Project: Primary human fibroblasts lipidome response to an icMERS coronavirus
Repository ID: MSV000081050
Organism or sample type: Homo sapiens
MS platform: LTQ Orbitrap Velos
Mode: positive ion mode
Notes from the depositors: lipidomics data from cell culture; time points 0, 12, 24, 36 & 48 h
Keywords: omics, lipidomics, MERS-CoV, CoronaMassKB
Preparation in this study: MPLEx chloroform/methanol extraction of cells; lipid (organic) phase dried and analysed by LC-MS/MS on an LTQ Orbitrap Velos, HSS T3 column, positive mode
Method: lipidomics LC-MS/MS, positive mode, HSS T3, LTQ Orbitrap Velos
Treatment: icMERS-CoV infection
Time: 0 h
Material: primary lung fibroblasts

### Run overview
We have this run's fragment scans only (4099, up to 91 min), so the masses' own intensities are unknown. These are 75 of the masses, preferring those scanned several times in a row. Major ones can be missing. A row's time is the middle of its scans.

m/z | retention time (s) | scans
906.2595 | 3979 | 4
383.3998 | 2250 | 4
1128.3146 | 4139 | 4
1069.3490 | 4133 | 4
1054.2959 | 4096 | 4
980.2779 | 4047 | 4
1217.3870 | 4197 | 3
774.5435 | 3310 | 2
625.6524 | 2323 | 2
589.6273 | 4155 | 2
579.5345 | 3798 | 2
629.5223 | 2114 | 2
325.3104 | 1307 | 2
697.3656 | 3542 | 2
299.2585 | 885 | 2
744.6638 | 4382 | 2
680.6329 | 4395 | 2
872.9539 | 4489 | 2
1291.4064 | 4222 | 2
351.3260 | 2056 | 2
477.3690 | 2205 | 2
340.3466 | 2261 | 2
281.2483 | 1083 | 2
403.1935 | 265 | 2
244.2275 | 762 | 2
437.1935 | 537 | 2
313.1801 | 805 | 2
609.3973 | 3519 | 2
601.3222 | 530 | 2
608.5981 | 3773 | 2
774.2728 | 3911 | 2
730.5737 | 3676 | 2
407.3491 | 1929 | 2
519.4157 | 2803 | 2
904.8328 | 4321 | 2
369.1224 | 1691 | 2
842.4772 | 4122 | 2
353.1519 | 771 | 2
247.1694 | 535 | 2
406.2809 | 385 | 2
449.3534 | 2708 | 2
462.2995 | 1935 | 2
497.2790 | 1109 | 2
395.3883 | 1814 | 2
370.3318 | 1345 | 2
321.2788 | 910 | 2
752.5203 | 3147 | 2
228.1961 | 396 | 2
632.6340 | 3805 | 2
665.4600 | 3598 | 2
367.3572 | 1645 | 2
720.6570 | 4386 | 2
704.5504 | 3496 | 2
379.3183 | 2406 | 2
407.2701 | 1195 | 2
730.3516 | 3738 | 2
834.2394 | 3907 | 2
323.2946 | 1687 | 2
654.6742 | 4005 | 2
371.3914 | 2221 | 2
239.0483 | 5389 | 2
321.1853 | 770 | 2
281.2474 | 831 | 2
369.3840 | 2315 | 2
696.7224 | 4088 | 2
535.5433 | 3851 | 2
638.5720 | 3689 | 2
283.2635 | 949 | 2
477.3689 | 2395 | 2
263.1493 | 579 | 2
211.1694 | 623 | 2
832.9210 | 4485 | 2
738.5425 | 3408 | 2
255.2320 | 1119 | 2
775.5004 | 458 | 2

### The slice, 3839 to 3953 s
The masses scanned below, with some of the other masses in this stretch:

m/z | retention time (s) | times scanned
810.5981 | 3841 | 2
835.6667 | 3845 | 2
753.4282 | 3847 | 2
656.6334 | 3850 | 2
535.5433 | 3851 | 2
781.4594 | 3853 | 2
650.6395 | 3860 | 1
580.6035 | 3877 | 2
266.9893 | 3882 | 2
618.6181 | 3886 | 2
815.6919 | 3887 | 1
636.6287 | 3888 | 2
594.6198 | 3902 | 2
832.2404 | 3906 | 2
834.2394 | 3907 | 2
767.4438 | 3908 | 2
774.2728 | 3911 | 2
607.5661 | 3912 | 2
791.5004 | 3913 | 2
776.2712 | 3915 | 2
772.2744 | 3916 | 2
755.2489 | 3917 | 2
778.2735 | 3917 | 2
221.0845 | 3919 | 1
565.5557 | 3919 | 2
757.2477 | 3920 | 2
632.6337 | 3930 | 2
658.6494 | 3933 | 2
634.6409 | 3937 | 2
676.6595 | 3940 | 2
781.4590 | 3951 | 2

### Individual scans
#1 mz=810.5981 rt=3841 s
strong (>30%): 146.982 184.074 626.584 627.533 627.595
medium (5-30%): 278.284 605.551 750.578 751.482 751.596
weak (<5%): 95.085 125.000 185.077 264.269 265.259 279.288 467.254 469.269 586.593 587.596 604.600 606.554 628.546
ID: Likely formula C46H84NO8P ([M+H]+, ion C46H85NO8P+). Class: Glycerophospholipids.
Peak assignments: 184.074 C5H15NO4P+ | 278.284 C19H36N+ | 605.551 C39H73O4+ | 627.533 C41H71O4+ | 750.578 C44H81NO6P+ loss of C2H4O2

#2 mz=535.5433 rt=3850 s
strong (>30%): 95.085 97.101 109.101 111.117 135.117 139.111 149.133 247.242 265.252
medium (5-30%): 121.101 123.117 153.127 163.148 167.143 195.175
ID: Likely formula C36H70O2 ([M+H]+, ion C36H71O2+). Class: Fatty Acyls.
Peak assignments: 95.085 C7H11+ | 97.101 C7H13+ | 109.101 C8H13+ | 111.117 C8H15+ | 121.101 C9H13+ | 123.117 C9H15+ | 135.117 C10H15+ | 139.111 C9H15O+ | 149.133 C11H17+ | 153.127 C10H17O+ | 163.148 C12H19+ | 167.143 C11H19O+ | 195.175 C13H23O+ | 247.242 C18H31+ | 265.252 C18H33O+

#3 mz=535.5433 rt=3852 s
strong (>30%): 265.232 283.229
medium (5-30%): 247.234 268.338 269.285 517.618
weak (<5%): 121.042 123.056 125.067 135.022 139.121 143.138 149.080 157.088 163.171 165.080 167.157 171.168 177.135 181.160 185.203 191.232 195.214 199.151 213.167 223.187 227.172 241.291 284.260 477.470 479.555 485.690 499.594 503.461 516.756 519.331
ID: Ion formula probably C36H71O2+. This scan alone may not settle the call. Much of the strong signal is not assigned to this ion.

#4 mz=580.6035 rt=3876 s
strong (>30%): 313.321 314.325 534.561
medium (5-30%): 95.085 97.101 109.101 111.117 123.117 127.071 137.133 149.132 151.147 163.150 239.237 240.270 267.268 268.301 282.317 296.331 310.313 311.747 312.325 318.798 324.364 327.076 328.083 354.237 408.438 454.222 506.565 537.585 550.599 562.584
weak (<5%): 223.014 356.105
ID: Likely formula C38H77NO2 ([M+H]+, ion C38H78NO2+). This scan alone may not settle the call.
Peak assignments: 95.085 C7H11+ | 97.101 C7H13+ | 109.101 C8H13+ | 111.117 C8H15+ | 123.117 C9H15+ | 137.133 C10H17+ | 149.132 C11H17+ | 239.237 C16H31O+ | 267.268 C18H35O+ | 268.301 C18H38N+ | 282.317 C19H40N+ | 296.331 C20H42N+ | 312.325 C20H42NO+ | 506.565 C35H72N+ loss of C3H6O2 | 534.561 C36H72NO+ loss of C2H6O

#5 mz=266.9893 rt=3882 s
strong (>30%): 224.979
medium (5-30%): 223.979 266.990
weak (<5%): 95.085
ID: Likely inorganic or metal-containing ion.

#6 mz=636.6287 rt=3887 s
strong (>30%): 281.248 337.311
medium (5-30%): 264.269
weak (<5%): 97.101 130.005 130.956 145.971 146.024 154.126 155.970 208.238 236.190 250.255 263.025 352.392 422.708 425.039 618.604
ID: Probably Cer 41:1;O2, C41H81NO3, as [M+H]+.
Peak assignments: 264.269 C18H34N+ | 281.248 C18H33O2+ | 337.311 C22H41O2+

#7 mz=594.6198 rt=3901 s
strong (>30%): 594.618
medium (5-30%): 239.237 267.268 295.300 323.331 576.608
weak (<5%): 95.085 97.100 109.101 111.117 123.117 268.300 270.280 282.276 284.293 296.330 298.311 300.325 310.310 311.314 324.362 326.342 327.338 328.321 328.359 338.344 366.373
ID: Ion formula probably C39H80NO2+. This scan alone may not settle the call.
Peak assignments: 95.085 C7H11+ | 239.237 C16H31O+ | 267.268 C18H35O+ | 268.300 C18H38N+ | 270.280 C17H36NO+ | 295.300 C20H39O+ | 300.325 C19H42NO+ | 310.310 C20H40NO+ | 323.331 C22H43O+ | 324.362 C22H46N+ | 326.342 C21H44NO+ | 328.321 C20H42NO2+ | 328.359 C21H46NO+ | 576.608 C39H78NO+ loss of H2O | 594.618 C39H80NO2+ (precursor)

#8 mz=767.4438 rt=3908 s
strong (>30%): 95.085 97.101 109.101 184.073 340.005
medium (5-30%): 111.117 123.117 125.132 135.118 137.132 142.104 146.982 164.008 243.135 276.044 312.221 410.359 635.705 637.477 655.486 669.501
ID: Low-mass fragments fit 137.132 C10H17+, 135.118 C10H15+, 125.132 C9H17+, 123.117 C9H15+, 111.117 C8H15+, 109.101 C8H13+, 97.101 C7H13+, 95.085 C7H11+.

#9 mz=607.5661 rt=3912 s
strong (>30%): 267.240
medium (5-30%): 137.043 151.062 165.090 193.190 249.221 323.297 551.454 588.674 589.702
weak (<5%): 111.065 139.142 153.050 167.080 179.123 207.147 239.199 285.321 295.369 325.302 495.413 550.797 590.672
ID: Ion formula C39H75O4+; adduct and structure open. This scan alone may not settle the call.

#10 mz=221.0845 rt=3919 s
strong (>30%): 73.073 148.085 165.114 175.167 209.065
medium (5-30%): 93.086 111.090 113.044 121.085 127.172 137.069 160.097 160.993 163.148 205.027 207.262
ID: Low-mass fragments fit 121.085 C5H13O3+.

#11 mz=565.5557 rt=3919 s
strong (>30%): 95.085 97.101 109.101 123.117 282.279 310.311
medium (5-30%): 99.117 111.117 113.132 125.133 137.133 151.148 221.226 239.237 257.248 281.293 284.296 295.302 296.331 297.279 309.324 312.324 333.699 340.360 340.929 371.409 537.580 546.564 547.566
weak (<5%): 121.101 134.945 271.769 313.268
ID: Low-mass fragments fit 151.148 C11H19+, 137.133 C10H17+, 125.133 C9H17+, 123.117 C9H15+, 113.132 C8H17+, 111.117 C8H15+, 109.101 C8H13+, 99.117 C7H15+, 97.101 C7H13+, 95.085 C7H11+.

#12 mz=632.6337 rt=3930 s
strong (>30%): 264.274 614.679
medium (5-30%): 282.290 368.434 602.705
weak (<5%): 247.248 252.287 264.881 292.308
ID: Likely inorganic or metal-containing ion. This scan alone may not settle the call.

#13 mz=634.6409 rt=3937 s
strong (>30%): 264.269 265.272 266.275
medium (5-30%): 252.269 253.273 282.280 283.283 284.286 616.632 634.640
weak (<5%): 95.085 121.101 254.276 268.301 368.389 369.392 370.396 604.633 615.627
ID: Ion formula probably C42H82NO2+. The selected precursor is its M+2 isotope peak.

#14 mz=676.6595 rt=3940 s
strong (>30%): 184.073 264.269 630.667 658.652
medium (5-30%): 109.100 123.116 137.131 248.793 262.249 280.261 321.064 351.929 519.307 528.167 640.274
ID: Low-mass fragments fit 123.116 C9H15+, 109.100 C8H13+.

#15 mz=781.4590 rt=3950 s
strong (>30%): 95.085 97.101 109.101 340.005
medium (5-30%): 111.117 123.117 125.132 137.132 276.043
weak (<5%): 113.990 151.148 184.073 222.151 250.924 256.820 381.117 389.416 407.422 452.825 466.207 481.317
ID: Low-mass fragments fit 137.132 C10H17+, 125.132 C9H17+, 123.117 C9H15+, 111.117 C8H15+, 109.101 C8H13+, 97.101 C7H13+, 95.085 C7H11+.

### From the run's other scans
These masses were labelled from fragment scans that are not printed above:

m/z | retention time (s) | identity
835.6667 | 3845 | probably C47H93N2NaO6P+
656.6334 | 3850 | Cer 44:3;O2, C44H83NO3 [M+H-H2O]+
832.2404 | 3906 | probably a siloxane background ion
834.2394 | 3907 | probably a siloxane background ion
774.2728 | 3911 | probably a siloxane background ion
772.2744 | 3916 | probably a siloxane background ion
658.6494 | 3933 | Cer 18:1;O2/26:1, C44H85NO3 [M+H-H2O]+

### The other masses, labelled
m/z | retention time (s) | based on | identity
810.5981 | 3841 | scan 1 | probably C46H84NO8P [M+H]+
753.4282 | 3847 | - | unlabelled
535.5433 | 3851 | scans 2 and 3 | probably C36H70O2 [M+H]+
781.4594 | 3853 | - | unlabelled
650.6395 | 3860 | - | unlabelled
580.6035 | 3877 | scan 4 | probably C38H77NO2 [M+H]+
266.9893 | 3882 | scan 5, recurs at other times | probably an inorganic or metal-containing ion (perhaps background, or a peak's tail)
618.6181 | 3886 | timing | probably [M+H-H2O]+ of the molecule that gives 636.6287 (likely Cer 41:1;O2)
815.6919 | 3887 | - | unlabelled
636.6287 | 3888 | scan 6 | likely Cer 41:1;O2, C41H81NO3 [M+H]+
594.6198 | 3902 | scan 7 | tentatively C39H80NO2+
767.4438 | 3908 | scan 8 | unlabelled
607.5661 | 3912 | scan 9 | probably C39H75O4+
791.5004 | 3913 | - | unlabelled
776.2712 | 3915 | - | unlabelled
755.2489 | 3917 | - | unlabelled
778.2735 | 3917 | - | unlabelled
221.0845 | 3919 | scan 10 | unlabelled
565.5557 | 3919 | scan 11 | unlabelled
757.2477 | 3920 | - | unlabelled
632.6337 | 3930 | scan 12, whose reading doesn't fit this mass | unlabelled
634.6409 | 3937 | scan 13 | perhaps an isotope peak of C42H82NO2+
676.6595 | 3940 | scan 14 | unlabelled
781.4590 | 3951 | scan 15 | unlabelled

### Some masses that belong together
- At 3888 s, 2 masses probably come from one molecule, likely Cer 41:1;O2 (C41H81NO3): 636.6287 [M+H]+ and 618.6181 [M+H-H2O]+.